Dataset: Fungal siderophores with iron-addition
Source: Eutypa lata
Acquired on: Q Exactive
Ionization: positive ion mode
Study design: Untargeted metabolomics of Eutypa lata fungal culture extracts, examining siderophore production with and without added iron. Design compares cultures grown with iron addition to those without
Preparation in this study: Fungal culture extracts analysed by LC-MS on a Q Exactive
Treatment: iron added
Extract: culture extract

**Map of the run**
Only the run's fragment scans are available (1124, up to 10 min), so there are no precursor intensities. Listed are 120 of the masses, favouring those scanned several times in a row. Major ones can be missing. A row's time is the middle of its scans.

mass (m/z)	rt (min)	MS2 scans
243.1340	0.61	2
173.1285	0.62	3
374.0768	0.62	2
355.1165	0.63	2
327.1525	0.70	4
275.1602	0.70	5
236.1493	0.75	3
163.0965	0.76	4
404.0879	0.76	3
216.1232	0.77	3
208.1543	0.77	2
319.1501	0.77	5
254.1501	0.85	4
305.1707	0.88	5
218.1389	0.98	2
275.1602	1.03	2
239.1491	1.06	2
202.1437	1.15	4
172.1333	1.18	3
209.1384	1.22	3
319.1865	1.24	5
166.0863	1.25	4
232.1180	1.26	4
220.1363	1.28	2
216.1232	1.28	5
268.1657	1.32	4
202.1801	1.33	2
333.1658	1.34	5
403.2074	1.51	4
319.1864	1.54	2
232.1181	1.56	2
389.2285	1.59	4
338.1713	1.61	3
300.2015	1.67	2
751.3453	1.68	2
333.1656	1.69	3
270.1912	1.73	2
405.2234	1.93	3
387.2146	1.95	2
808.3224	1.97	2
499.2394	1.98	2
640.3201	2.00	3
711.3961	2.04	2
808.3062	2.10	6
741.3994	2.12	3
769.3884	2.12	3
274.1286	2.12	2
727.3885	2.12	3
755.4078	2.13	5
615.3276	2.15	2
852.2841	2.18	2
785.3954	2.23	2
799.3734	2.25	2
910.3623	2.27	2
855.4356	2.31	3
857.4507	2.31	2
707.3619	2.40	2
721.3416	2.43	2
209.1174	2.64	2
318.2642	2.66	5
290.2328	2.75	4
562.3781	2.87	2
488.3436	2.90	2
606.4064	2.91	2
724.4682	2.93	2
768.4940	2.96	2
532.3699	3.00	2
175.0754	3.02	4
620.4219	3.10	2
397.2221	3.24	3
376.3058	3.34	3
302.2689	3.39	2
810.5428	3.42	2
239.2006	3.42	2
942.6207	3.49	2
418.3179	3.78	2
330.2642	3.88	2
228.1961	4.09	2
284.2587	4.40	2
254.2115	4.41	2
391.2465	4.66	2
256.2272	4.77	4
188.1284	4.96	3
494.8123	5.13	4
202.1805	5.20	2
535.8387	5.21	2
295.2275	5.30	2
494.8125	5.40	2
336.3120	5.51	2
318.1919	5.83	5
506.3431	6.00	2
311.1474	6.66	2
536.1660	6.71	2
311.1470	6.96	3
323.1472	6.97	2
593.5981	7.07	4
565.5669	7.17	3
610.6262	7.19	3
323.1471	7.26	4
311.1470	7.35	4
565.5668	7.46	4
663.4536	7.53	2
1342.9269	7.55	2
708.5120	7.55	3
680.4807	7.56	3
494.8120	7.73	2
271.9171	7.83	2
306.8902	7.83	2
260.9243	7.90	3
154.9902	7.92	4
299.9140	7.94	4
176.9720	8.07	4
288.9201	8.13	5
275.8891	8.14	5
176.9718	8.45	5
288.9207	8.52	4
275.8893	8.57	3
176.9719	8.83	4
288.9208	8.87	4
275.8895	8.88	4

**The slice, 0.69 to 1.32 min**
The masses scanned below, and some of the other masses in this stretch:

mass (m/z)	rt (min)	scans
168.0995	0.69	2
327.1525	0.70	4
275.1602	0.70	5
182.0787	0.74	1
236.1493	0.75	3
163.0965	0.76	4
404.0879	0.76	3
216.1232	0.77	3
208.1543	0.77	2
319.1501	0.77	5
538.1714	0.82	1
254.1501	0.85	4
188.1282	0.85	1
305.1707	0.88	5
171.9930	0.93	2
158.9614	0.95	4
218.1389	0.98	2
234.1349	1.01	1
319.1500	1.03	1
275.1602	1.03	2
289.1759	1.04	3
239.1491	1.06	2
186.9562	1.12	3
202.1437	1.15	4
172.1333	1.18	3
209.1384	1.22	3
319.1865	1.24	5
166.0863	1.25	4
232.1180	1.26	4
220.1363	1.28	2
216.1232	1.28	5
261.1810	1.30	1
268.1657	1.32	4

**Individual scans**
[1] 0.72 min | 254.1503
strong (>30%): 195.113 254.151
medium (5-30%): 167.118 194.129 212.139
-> Likely formula C12H19N3O3 ([M+H]+, ion C12H20N3O3+). Estimated probability 0.98. Class: Carboxylic acids and derivatives.
Possible structures for C12H19N3O3 [M+H]+ (probability): CC(=O)NCCCC1NC(=O)C2CCCN2C1=O (in silico) 0.22; something else 0.78
Peak assignments: 254.151 C12H20N3O3+ precursor; 212.139 C10H18N3O2+; 195.113 C10H15N2O2+; 194.129 C10H16N3O+; 167.118 C9H15N2O+

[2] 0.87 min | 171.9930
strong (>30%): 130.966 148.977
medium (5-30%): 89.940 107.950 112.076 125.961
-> Likely inorganic or metal-containing ion. Estimated probability 0.80.

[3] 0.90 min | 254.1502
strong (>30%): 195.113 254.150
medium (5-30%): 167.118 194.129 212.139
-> Likely formula C12H19N3O3 ([M+H]+, ion C12H20N3O3+). Estimated probability 0.98. Class: Carboxylic acids and derivatives.
Possible structures for C12H19N3O3 [M+H]+ (probability): CC(=O)NCCCC1NC(=O)C2CCCN2C1=O (in silico) 0.22; something else 0.78
Peak assignments: 254.150 C12H20N3O3+ precursor; 212.139 C10H18N3O2+; 195.113 C10H15N2O2+; 194.129 C10H16N3O+; 167.118 C9H15N2O+

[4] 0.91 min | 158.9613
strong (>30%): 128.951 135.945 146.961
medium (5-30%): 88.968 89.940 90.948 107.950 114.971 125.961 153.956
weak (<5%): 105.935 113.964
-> Likely salt cluster ion. Estimated probability 0.80.

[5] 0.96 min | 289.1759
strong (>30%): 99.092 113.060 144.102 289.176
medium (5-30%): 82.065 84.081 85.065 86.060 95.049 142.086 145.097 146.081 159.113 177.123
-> Likely formula C13H24N2O5 ([M+H]+, ion C13H25N2O5+). Estimated probability 0.89.
Possible structures for C13H24N2O5 [M+H]+ (probability): CNC(CCCN(O)C(=O)C=C(C)CCO)C(=O)OC (in silico) 0.22; something else 0.78
Peak assignments: 289.176 C13H25N2O5+ precursor; 177.123 C7H17N2O3+; 159.113 C7H15N2O2+; 146.081 C6H12NO3+; 145.097 C6H13N2O2+; 144.102 C7H14NO2+; 142.086 C7H12NO2+; 113.060 C6H9O2+; 99.092 C5H11N2+; 95.049 C6H7O+; 86.060 C4H8NO+; 85.065 C5H9O+; 84.081 C5H10N+; 82.065 C5H8N+

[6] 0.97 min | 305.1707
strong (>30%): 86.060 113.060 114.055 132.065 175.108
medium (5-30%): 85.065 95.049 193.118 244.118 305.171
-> Ion formula probably C13H25N2O6+. Estimated probability 0.55.
Possible structures for C13H24N2O6 [M+H]+ (probability): CC(=CC(=O)N(O)CCCC(C(=O)O)[N+](C)(C)[O-])CCO (in silico) 0.19; something else 0.81
Peak assignments: 305.171 C13H25N2O6+ precursor; 244.118 C11H18NO5+; 193.118 C7H17N2O4+; 175.108 C7H15N2O3+; 132.065 C5H10NO3+; 114.055 C5H8NO2+; 113.060 C6H9O2+; 95.049 C6H7O+; 86.060 C4H8NO+; 85.065 C5H9O+

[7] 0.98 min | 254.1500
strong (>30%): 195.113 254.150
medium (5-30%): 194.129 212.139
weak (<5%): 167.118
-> Likely formula C12H19N3O3 ([M+H]+, ion C12H20N3O3+). Estimated probability 0.98. Class: Carboxylic acids and derivatives.
Possible structures for C12H19N3O3 [M+H]+ (probability): CC(=O)NCCCC1NC(=O)C2CCCN2C1=O (in silico) 0.22; something else 0.78
Peak assignments: 254.150 C12H20N3O3+ precursor; 212.139 C10H18N3O2+; 195.113 C10H15N2O2+; 194.129 C10H16N3O+; 167.118 C9H15N2O+

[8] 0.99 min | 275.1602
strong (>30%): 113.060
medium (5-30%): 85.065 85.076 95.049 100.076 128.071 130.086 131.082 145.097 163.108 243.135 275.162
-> Likely formula C12H22N2O5 ([M+H]+, ion C12H23N2O5+). Estimated probability 0.97. Class: Carboxylic acids and derivatives.
Possible structures for C12H22N2O5 [M+H]+ (probability): COC(=O)C(N)CCCN(O)C(=O)C=C(C)CCO (in silico) 0.19; something else 0.81
Peak assignments: 275.162 C12H23N2O5+ precursor; 243.135 C11H19N2O4+; 163.108 C6H15N2O3+; 145.097 C6H13N2O2+; 131.082 C5H11N2O2+; 130.086 C6H12NO2+; 128.071 C6H10NO2+; 113.060 C6H9O2+; 100.076 C5H10NO+; 95.049 C6H7O+; 85.076 C4H9N2+; 85.065 C5H9O+

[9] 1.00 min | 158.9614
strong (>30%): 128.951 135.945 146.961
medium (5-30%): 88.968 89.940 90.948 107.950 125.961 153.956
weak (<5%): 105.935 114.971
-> Likely salt cluster ion. Estimated probability 0.80.

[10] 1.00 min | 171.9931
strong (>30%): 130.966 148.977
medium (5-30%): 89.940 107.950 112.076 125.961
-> Likely inorganic or metal-containing ion. Estimated probability 0.80.

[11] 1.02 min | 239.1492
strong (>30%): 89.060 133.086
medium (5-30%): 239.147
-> Likely pentaethylene glycol, OCCOCCOCCOCCOCCO (C10H22O6, [M+H]+). Estimated probability 0.89. Class: Organooxygen compounds.
Possible structures for C10H22O6 [M+H]+ (probability): pentaethylene glycol, OCCOCCOCCOCCOCCO 0.89; something else 0.11
Peak assignments: 239.147 C10H23O6+ precursor; 133.086 C6H13O3+ (piece *CCOCCOCCO); 89.060 C4H9O2+ (piece *CCOCCO)

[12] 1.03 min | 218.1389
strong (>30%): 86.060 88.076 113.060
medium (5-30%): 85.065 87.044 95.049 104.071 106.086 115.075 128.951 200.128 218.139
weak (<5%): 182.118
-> Composition C10H20NO4+; not identified further. Estimated probability 1.00.
Peak assignments: 218.139 C10H20NO4+ precursor; 200.128 C10H18NO3+; 182.118 C10H16NO2+; 115.075 C6H11O2+; 113.060 C6H9O2+; 106.086 C4H12NO2+; 104.071 C4H10NO2+; 95.049 C6H7O+; 88.076 C4H10NO+; 87.044 C4H7O2+; 86.060 C4H8NO+; 85.065 C5H9O+

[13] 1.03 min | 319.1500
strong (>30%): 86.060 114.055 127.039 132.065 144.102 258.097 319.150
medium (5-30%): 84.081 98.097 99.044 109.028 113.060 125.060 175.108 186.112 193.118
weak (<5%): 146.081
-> Likely formula C13H22N2O7 ([M+H]+, ion C13H23N2O7+). Estimated probability 0.73.
Possible structures for C13H22N2O7 [M+H]+ (probability): CC(=CC(=O)N(O)CCCC(C(=O)O)[N+](C)(C)[O-])CC(=O)O (in silico) 0.18; something else 0.82
Peak assignments: 319.150 C13H23N2O7+ precursor; 258.097 C11H16NO6+; 193.118 C7H17N2O4+; 186.112 C9H16NO3+; 175.108 C7H15N2O3+; 146.081 C6H12NO3+; 144.102 C7H14NO2+; 132.065 C5H10NO3+; 127.039 C6H7O3+; 125.060 C7H9O2+; 114.055 C5H8NO2+; 113.060 C6H9O2+; 109.028 C6H5O2+; 99.044 C5H7O2+; 98.097 C6H12N+; 86.060 C4H8NO+; 84.081 C5H10N+

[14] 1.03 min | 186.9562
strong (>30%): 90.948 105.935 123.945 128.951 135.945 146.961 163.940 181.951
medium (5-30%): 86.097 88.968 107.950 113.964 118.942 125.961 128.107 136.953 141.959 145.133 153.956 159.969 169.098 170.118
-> Likely inorganic or metal-containing ion. Estimated probability 0.80.

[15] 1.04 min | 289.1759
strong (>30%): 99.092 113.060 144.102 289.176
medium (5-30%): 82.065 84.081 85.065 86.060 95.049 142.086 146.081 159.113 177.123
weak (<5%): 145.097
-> Likely formula C13H24N2O5 ([M+H]+, ion C13H25N2O5+). Estimated probability 0.89.
Possible structures for C13H24N2O5 [M+H]+ (probability): CNC(CCCN(O)C(=O)C=C(C)CCO)C(=O)OC (in silico) 0.22; something else 0.78
Peak assignments: 289.176 C13H25N2O5+ precursor; 177.123 C7H17N2O3+; 159.113 C7H15N2O2+; 146.081 C6H12NO3+; 145.097 C6H13N2O2+; 144.102 C7H14NO2+; 142.086 C7H12NO2+; 113.060 C6H9O2+; 99.092 C5H11N2+; 95.049 C6H7O+; 86.060 C4H8NO+; 85.065 C5H9O+; 84.081 C5H10N+; 82.065 C5H8N+

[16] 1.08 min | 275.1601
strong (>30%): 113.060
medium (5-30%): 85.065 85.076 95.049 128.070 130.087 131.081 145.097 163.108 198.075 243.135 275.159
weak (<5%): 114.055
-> Likely formula C12H22N2O5 ([M+H]+, ion C12H23N2O5+). Estimated probability 0.97. Class: Carboxylic acids and derivatives.
Possible structures for C12H22N2O5 [M+H]+ (probability): COC(=O)C(N)CCCN(O)C(=O)C=C(C)CCO (in silico) 0.19; something else 0.81
Peak assignments: 275.159 C12H23N2O5+ precursor; 198.075 C9H12NO4+; 163.108 C6H15N2O3+; 145.097 C6H13N2O2+; 131.081 C5H11N2O2+; 130.087 C6H12NO2+; 128.070 C6H10NO2+; 114.055 C5H8NO2+; 113.060 C6H9O2+; 95.049 C6H7O+; 85.076 C4H9N2+; 85.065 C5H9O+

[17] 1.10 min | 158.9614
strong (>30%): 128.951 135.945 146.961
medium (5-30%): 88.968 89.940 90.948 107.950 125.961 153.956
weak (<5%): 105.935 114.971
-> Likely salt cluster ion. Estimated probability 0.80.

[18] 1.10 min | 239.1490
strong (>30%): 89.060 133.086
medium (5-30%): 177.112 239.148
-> Likely pentaethylene glycol, OCCOCCOCCOCCOCCO (C10H22O6, [M+H]+). Estimated probability 0.90. Class: Organooxygen compounds.
Possible structures for C10H22O6 [M+H]+ (probability): pentaethylene glycol, OCCOCCOCCOCCOCCO 0.90; something else 0.10
Peak assignments: 239.148 C10H23O6+ precursor; 177.112 C8H17O4+ (piece *CCOCCOCCOCCO); 133.086 C6H13O3+ (piece *CCOCCOCCO); 89.060 C4H9O2+ (piece *CCOCCO)

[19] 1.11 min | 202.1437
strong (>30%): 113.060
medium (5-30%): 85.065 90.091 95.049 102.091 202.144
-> Composition C10H20NO3+; not identified further. Estimated probability 1.00.
Possible structures for C10H19NO3 [M+H]+ (probability): CC(=O)CCCC(=O)OCC(C)(C)N (in silico) 0.07; CC(=CC(=O)NCCCCO)CCO (in silico) 0.04; something else 0.89
Peak assignments: 202.144 C10H20NO3+ precursor; 113.060 C6H9O2+; 102.091 C5H12NO+; 95.049 C6H7O+; 90.091 C4H12NO+; 85.065 C5H9O+

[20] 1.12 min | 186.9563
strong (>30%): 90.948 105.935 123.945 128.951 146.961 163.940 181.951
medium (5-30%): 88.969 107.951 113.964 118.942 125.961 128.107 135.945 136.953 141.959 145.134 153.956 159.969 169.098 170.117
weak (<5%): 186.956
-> Likely inorganic or metal-containing ion. Estimated probability 0.80.

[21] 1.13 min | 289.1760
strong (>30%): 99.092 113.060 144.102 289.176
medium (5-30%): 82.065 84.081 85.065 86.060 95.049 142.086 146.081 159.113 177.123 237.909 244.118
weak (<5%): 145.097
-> Likely formula C13H24N2O5 ([M+H]+, ion C13H25N2O5+). Estimated probability 0.89.
Possible structures for C13H24N2O5 [M+H]+ (probability): CNC(CCCN(O)C(=O)C=C(C)CCO)C(=O)OC (in silico) 0.22; something else 0.78
Peak assignments: 289.176 C13H25N2O5+ precursor; 244.118 C11H18NO5+; 177.123 C7H17N2O3+; 159.113 C7H15N2O2+; 146.081 C6H12NO3+; 145.097 C6H13N2O2+; 144.102 C7H14NO2+; 142.086 C7H12NO2+; 113.060 C6H9O2+; 99.092 C5H11N2+; 95.049 C6H7O+; 86.060 C4H8NO+; 85.065 C5H9O+; 84.081 C5H10N+; 82.065 C5H8N+

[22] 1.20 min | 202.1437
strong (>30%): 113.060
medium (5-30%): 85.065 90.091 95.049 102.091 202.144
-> Composition C10H20NO3+; not identified further. Estimated probability 1.00.
Peak assignments: 202.144 C10H20NO3+ precursor; 113.060 C6H9O2+; 102.091 C5H12NO+; 95.049 C6H7O+; 90.091 C4H12NO+; 85.065 C5H9O+

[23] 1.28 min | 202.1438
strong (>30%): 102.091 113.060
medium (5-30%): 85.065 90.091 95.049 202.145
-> Composition C10H20NO3+; not identified further. Estimated probability 1.00.
Peak assignments: 202.145 C10H20NO3+ precursor; 113.060 C6H9O2+; 102.091 C5H12NO+; 95.049 C6H7O+; 90.091 C4H12NO+; 85.065 C5H9O+

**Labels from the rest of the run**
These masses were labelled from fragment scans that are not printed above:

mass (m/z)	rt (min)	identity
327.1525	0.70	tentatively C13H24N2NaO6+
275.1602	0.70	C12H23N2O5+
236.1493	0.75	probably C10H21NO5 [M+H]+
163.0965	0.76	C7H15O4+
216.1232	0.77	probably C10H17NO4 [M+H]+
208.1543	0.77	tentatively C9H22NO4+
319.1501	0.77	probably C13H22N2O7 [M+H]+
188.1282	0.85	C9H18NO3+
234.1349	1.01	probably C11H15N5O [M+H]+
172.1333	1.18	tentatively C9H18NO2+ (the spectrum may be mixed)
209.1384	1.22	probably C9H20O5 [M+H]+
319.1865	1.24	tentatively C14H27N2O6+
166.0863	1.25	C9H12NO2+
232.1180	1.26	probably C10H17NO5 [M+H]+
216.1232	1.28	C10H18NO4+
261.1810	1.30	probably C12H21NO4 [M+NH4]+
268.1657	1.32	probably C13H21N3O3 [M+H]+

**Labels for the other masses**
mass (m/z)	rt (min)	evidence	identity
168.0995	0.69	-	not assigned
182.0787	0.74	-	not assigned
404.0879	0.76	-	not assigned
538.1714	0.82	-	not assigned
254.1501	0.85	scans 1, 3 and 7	probably C12H19N3O3 [M+H]+
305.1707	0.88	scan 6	tentatively C13H25N2O6+
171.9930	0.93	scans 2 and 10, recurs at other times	probably an inorganic or metal-containing ion (perhaps background, or a peak's tail)
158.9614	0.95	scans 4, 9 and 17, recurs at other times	probably a salt cluster ion (perhaps background, or a peak's tail)
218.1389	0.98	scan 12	C10H20NO4+
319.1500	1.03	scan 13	probably C13H22N2O7 [M+H]+
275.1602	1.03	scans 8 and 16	probably C12H22N2O5 [M+H]+
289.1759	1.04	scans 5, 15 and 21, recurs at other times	probably C13H24N2O5 [M+H]+ (perhaps background, or a peak's tail)
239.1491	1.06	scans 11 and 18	likely pentaethylene glycol, C10H22O6 [M+H]+, usually a lab contaminant
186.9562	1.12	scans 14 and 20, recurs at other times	probably an inorganic or metal-containing ion (perhaps background, or a peak's tail)
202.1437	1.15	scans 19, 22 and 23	C10H20NO3+
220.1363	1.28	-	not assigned